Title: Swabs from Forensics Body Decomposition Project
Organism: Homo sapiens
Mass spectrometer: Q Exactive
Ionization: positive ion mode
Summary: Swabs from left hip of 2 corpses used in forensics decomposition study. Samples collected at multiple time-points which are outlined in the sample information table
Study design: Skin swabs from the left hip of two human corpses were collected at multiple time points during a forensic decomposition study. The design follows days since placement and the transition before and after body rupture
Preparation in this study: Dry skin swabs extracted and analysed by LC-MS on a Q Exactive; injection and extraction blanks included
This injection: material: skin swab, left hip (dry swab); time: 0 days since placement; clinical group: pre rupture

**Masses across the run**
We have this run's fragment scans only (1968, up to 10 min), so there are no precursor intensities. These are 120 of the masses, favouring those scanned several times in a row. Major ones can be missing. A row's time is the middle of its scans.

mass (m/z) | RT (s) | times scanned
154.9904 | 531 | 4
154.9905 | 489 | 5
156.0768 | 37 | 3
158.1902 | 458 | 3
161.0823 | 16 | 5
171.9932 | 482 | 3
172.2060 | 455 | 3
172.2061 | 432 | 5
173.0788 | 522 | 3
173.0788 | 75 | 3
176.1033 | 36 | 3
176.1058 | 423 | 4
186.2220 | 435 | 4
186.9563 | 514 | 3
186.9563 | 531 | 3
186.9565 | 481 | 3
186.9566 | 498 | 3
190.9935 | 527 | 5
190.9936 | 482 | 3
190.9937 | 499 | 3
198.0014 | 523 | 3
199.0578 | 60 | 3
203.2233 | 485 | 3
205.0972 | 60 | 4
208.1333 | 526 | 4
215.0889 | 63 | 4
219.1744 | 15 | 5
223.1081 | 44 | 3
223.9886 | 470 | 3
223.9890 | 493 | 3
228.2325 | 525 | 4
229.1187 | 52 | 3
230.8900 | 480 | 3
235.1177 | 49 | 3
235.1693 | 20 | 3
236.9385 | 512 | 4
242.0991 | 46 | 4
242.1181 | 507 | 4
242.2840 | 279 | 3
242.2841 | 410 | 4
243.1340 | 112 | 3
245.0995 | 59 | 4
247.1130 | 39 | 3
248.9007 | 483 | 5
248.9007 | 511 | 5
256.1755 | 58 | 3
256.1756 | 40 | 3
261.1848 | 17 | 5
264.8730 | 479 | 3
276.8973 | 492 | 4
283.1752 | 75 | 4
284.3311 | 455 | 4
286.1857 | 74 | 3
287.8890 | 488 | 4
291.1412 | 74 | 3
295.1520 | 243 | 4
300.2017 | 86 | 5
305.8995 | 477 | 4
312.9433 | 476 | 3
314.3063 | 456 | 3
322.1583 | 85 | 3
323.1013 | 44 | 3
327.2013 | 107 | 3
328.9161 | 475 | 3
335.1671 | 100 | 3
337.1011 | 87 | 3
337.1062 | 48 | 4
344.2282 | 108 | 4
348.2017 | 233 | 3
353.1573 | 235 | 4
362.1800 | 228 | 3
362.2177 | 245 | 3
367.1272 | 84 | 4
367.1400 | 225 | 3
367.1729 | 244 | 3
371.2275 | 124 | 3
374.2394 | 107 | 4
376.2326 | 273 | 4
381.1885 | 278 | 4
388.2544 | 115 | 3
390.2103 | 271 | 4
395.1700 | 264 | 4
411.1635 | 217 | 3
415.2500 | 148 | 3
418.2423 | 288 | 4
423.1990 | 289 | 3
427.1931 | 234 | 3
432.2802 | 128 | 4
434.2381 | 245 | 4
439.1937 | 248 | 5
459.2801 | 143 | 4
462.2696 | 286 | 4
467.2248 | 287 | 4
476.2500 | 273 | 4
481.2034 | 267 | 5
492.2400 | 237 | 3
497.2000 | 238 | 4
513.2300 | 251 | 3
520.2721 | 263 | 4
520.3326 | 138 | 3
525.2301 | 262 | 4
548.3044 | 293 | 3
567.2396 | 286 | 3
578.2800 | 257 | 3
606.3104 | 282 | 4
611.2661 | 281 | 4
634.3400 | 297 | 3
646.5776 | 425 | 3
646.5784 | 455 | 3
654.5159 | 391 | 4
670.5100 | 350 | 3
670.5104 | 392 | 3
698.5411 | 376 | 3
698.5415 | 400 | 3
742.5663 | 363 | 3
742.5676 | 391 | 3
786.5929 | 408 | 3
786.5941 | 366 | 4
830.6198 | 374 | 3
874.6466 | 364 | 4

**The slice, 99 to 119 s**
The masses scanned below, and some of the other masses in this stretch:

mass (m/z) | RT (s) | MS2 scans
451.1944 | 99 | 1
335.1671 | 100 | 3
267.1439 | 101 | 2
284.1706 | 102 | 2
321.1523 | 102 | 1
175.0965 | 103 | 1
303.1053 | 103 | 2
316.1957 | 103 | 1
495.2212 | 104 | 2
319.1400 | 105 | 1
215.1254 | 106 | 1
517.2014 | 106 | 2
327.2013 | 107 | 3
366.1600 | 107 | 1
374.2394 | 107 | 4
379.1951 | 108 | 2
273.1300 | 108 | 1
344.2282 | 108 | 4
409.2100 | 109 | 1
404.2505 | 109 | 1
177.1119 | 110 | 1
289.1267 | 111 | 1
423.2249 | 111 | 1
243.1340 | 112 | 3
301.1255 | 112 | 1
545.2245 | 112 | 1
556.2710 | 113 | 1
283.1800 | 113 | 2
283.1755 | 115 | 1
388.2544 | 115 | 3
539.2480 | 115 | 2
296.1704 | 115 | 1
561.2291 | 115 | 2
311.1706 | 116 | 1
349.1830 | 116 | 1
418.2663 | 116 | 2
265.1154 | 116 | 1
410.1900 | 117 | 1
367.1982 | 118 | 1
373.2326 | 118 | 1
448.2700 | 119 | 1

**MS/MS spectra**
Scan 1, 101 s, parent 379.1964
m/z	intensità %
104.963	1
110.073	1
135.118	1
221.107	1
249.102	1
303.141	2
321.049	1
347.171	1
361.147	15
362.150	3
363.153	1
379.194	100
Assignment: Best ion formula, uncertain: C15H32NaO9+. This ion alone may not settle the call.

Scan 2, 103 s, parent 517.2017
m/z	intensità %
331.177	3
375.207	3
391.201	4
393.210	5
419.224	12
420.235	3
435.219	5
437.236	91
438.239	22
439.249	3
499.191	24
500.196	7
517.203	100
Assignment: C18H39NaO13P+; most likely C18H39O13P as [M+Na]+. No structure assigned.
Peak assignments: 517.203 precursor; 499.191 C18H37NaO12P+ (loss of H2O); 437.236 C18H38NaO10+ (loss of HPO3); 435.219 C18H36NaO10+ (loss of H3O3P); 419.224 C18H36NaO9+ (loss of H3PO4); 393.210 C16H34NaO9+
Structure candidates for C18H39O13P [M+Na]+, most likely first: O=P(O)(O)OCCOCCOCCOCCOCCOCCOCCOCCOCCO (in silico), p=0.16; other, p=0.84

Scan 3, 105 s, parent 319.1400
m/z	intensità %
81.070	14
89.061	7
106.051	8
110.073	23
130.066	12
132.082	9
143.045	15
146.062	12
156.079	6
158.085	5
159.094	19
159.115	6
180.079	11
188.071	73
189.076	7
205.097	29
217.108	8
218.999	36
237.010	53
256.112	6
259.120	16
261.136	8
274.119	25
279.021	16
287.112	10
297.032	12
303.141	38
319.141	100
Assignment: Best ion formula, uncertain: C15H19N4O4+.
Peak assignments: 319.141 precursor; 274.119 C14H16N3O3+ (loss of CH3NO); 261.136 C13H17N4O2+ (loss of C2H2O2); 259.120 C13H15N4O2+ (loss of C2H4O2); 217.108 C11H13N4O+; 205.097 C11H13N2O2+; 188.071 C11H10NO2+; 180.079 C10H12O3+•; 143.045 C5H7N2O3+; 130.066 C9H8N+; 81.070 C6H9+
Structure candidates for C15H18N4O4 [M+H]+, most likely first: NCC(=O)NCC(=O)NC(Cc1c[nH]c2ccccc12)C(=O)O, p=0.17; Asn-Trp, NC(=O)CC(N)C(=O)NC(Cc1c[nH]c2ccccc12)C(=O)O, p=0.06; CC(NC(N)=O)C(=O)NC(Cc1c[nH]c2ccccc12)C(=O)O (in silico), p=0.05; other, p=0.72

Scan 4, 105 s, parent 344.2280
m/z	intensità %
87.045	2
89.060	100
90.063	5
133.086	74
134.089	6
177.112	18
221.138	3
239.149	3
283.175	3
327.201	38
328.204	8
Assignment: Likely heptaethylene glycol, OCCOCCOCCOCCOCCOCCOCCO (C14H30O8, [M+NH4]+).
Peak assignments: 327.201 C14H31O8+ (loss of NH3); 89.060 C4H9O2+ (*CCOCCO)
Structure candidates for C14H30O8 [M+NH4]+, most likely first: heptaethylene glycol, OCCOCCOCCOCCOCCOCCOCCO, p=0.82; other, p=0.18

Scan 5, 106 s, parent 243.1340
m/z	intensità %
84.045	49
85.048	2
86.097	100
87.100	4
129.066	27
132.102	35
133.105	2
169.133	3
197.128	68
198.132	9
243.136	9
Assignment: Level 3: related to the [M+H]+ ion of Pyroglutamylvaline, CC(C)C(NC(=O)C1CCC(=O)N1)C(=O)O, with +CH2 (+14.0157 Da). Ion C11H19N2O4+, neutral C11H18N2O4. Suggests one more CH2 (methylated form or homolog). The formula is firmer than the structure.
Peak assignments: 243.136 precursor; 197.128 C10H17N2O2+ (loss of CH2O2); 169.133 C9H17N2O+ (loss of C2H2O3); 132.102 C6H14NO2+; 129.066 C5H9N2O2+; 86.097 C5H12N+; 84.045 C4H6NO+

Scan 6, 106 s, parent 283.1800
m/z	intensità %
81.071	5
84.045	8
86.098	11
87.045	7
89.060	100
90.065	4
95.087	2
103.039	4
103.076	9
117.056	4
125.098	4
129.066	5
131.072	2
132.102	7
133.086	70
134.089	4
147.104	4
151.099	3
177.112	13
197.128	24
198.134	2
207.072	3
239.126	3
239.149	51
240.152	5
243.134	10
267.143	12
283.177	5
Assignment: By mass alone: 89.060 C4H9O2+, 84.045 C4H6NO+, 81.071 C6H9+. Possible markers: 89.060 (polyethylene glycol unit).

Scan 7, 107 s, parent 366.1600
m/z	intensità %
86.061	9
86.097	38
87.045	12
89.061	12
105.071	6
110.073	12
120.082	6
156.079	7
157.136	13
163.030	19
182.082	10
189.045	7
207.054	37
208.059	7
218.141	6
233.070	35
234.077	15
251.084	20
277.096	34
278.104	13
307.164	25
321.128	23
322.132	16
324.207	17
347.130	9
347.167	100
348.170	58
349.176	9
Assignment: By mass alone: 105.071 C8H9+, 87.045 C4H7O2+, 86.097 C5H12N+, 86.061 C4H8NO+. Possible markers: 86.097 (leucine or isoleucine immonium).

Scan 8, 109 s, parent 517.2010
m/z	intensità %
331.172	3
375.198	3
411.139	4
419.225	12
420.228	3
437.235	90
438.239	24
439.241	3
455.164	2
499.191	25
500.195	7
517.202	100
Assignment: C18H39NaO13P+; most likely C18H39O13P as [M+Na]+. No structure assigned. Class: Organic phosphoric acids and derivatives.
Peak assignments: 517.202 precursor; 499.191 C18H37NaO12P+ (loss of H2O); 437.235 C18H38NaO10+ (loss of HPO3); 419.225 C18H36NaO9+ (loss of H3PO4)
Structure candidates for C18H39O13P [M+Na]+, most likely first: O=P(O)(O)OCCOCCOCCOCCOCCOCCOCCOCCOCCO (in silico), p=0.16; other, p=0.84

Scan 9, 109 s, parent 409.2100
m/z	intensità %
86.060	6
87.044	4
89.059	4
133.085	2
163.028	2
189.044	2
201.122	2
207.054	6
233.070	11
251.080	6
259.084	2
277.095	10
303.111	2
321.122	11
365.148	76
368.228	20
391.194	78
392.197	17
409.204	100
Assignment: By mass alone: 89.059 C4H9O2+, 86.060 C4H8NO+.

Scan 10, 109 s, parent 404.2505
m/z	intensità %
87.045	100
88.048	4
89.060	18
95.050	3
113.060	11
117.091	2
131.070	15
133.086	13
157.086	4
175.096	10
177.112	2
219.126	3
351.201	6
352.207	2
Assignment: By mass alone: 89.060 C4H9O2+, 87.045 C4H7O2+. Possible markers: 89.060 (polyethylene glycol unit).

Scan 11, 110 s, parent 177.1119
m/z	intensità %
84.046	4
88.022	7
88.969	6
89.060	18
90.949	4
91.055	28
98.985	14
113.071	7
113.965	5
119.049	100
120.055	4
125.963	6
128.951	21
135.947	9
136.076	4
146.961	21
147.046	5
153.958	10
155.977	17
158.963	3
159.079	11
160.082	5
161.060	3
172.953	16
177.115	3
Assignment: Best ion formula, uncertain: C8H17O4+. Possibly formed in the source. Some main peaks are unassigned, so the spectrum may be mixed.

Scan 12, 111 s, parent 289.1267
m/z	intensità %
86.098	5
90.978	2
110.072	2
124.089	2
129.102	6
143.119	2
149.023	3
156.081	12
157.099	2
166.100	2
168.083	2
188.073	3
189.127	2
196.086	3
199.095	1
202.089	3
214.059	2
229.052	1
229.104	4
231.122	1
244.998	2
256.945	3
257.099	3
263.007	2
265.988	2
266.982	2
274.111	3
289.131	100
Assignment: By mass alone: 143.119 C7H15N2O+.

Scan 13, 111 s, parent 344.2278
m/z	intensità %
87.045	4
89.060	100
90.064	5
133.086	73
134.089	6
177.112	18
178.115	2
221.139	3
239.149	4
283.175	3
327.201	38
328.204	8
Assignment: Likely heptaethylene glycol, OCCOCCOCCOCCOCCOCCOCCO (C14H30O8, [M+NH4]+). Class: Organooxygen compounds.
Peak assignments: 327.201 C14H31O8+ (loss of NH3); 239.149 C10H23O6+ (*OCCOCCOCCOCCOCCO); 89.060 C4H9O2+ (*CCOCCO)
Structure candidates for C14H30O8 [M+NH4]+, most likely first: heptaethylene glycol, OCCOCCOCCOCCOCCOCCOCCO, p=0.82; other, p=0.18

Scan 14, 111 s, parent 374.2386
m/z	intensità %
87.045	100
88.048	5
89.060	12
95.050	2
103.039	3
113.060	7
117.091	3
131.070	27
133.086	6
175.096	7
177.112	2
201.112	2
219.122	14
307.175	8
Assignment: Best ion formula, uncertain: C15H36NO9+.
Peak assignments: 307.175 C14H27O7+; 175.096 C8H15O4+; 131.070 C6H11O3+; 113.060 C6H9O2+; 89.060 C4H9O2+; 87.045 C4H7O2+
Structure candidates for C15H32O9 [M+NH4]+, most likely first: COC(O)COCCOCCOCCOCCOCCOCCO, p=0.41; other, p=0.59

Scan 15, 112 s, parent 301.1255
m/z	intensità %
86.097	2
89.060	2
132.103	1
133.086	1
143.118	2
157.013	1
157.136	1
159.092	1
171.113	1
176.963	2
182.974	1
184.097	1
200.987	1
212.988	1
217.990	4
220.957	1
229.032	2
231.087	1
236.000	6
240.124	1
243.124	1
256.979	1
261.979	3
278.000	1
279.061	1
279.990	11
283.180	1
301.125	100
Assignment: By mass alone: 159.092 C10H11N2+, 89.060 C4H9O2+, 86.097 C5H12N+. Possible markers: 89.060 (polyethylene glycol unit), 86.097 (leucine or isoleucine immonium).

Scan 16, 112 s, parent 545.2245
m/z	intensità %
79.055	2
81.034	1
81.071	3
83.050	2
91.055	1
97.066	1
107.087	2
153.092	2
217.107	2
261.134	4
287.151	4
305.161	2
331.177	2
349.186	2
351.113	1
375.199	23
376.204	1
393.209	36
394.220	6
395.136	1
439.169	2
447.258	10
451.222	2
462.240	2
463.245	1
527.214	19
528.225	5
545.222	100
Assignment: Neutral losses: H2O to 527.214. By mass alone: 83.050 C5H7O+, 81.071 C6H9+, 79.055 C6H7+.

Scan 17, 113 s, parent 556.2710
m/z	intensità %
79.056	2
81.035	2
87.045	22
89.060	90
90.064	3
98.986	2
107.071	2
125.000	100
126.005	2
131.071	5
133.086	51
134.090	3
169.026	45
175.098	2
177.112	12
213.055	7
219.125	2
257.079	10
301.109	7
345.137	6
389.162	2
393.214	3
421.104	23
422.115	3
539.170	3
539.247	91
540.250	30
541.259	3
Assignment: C20H47NO14P+; most likely C20H43O14P as [M+NH4]+. No structure assigned. Class: Organic phosphoric acids and derivatives.
Peak assignments: 539.247 C20H44O14P+ (loss of NH3); 301.109 C17H17O5+; 257.079 C8H18O7P+; 213.055 C13H9O3+; 169.026 C4H10O5P+; 131.071 C6H11O3+; 125.000 C2H6O4P+; 89.060 C4H9O2+
Structure candidates for C20H43O14P [M+NH4]+, most likely first: O=P(O)(O)OCCOCCOCCOCCOCCOCCOCCOCCOCCOCCO (in silico), p=0.14; O=P(O)(OCCOCCOCCOCCOCCO)OCCOCCOCCOCCOCCO (in silico), p=0.05; other, p=0.81

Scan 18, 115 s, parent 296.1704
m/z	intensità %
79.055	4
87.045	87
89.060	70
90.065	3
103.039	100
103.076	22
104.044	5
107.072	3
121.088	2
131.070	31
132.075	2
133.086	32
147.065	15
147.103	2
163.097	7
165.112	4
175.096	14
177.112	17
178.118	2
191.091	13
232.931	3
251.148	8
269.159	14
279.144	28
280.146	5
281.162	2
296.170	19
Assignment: Tentatively 1,4,7,10,13,16-hexaoxacyclooctadecan-2-one, O=C1COCCOCCOCCOCCOCCO1 (C12H22O7, [M+NH4]+).
Peak assignments: 296.170 precursor; 279.144 C12H23O7+ (loss of NH3); 269.159 C11H25O7+ (loss of HCN); 251.148 C11H23O6+ (loss of CH3NO); 191.091 C8H15O5+; 175.096 C8H15O4+; 165.112 C7H17O4+; 163.097 C7H15O4+; 147.065 C6H11O4+; 131.070 C6H11O3+; 103.076 C5H11O2+; 103.039 C4H7O3+; 89.060 C4H9O2+; 87.045 C4H7O2+; 79.055 C6H7+
Structure candidates for C12H22O7 [M+NH4]+, most likely first: 1,4,7,10,13,16-hexaoxacyclooctadecan-2-one, O=C1COCCOCCOCCOCCOCCO1, p=0.65; other, p=0.35

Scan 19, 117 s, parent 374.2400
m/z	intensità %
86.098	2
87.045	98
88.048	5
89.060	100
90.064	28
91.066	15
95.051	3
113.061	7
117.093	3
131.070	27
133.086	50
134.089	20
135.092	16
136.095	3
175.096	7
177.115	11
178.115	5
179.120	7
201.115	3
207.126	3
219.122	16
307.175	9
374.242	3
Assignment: By mass alone: 89.060 C4H9O2+, 87.045 C4H7O2+. Possible markers: 89.060 (polyethylene glycol unit).

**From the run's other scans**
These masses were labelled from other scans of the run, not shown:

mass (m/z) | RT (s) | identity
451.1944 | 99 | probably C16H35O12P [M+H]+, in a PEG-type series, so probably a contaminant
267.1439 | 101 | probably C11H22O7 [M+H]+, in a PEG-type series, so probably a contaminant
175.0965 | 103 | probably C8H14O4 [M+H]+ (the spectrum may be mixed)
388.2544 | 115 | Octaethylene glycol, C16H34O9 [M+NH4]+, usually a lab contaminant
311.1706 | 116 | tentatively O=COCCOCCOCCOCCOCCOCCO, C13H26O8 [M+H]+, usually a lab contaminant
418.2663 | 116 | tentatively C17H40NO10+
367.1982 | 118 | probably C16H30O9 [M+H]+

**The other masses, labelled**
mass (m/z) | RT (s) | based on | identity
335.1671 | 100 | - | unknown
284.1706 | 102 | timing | probably [M+NH4]+ of the molecule that gives 267.1439 (C11H22O7), in a PEG-type series, so probably a contaminant
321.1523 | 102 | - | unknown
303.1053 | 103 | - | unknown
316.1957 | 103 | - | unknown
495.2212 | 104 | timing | probably [M+H]+ of the molecule that gives 517.2014 (C18H39O13P)
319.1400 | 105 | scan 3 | tentatively C15H19N4O4+
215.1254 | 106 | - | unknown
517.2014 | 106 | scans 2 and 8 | probably C18H39O13P [M+Na]+
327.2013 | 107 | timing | probably [M+H]+ of the molecule that gives 344.2282 (likely heptaethylene glycol), usually a lab contaminant
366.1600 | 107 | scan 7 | unknown
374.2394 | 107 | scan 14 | tentatively C15H36NO9+
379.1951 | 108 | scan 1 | tentatively C15H32NaO9+
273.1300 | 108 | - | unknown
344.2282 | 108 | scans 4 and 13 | likely heptaethylene glycol, C14H30O8 [M+NH4]+, usually a lab contaminant
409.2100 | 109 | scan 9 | unknown
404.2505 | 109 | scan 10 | unknown
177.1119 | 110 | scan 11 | tentatively C8H17O4+ (the spectrum may be mixed)
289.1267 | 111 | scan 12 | unknown
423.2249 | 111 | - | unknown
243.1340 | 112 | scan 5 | probably C11H18N2O4 [M+H]+
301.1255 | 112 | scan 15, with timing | probably [M+Na]+ of the molecule that gives 296.1704 (tentatively 1,4,7,10,13,16-hexaoxacyclooctadecan-2-one), usually a lab contaminant
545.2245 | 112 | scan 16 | unknown
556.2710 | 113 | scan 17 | probably C20H43O14P [M+NH4]+
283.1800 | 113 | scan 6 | unknown
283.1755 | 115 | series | likely an ethoxylated polymer, in a series 44.026 Da apart in neutral mass
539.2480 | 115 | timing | probably [M+H]+ of the molecule that gives 556.2710 (C20H43O14P)
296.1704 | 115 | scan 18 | tentatively 1,4,7,10,13,16-hexaoxacyclooctadecan-2-one, C12H22O7 [M+NH4]+, usually a lab contaminant
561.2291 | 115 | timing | probably [M+Na]+ of the molecule that gives 556.2710 (C20H43O14P)
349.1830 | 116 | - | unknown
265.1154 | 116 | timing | probably [M+Na]+ of the molecule that gives 243.1340 (C11H18N2O4)
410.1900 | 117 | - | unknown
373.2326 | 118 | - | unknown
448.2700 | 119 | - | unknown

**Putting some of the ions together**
- At 101 s, 2 masses probably come from one molecule, C11H22O7, in a PEG-type series, so probably a contaminant: 267.1439 [M+H]+ and 284.1706 [M+NH4]+.
- At 106 s, 2 masses probably come from one molecule, C18H39O13P: 517.2014 [M+Na]+ and 495.2212 [M+H]+.
- At 108 s, 2 masses probably come from one molecule, likely heptaethylene glycol (C14H30O8), usually a lab contaminant: 344.2282 [M+NH4]+ and 327.2013 [M+H]+.
- At 112 s, 2 masses probably come from one molecule, C11H18N2O4: 243.1340 [M+H]+ and 265.1154 [M+Na]+.
- At 113 s, 3 masses probably come from one molecule, C20H43O14P: 556.2710 [M+NH4]+, 539.2480 [M+H]+ and 561.2291 [M+Na]+.
- At 115 s, 2 masses probably come from one molecule, tentatively 1,4,7,10,13,16-hexaoxacyclooctadecan-2-one (C12H22O7), usually a lab contaminant: 296.1704 [M+NH4]+ and 301.1255 [M+Na]+.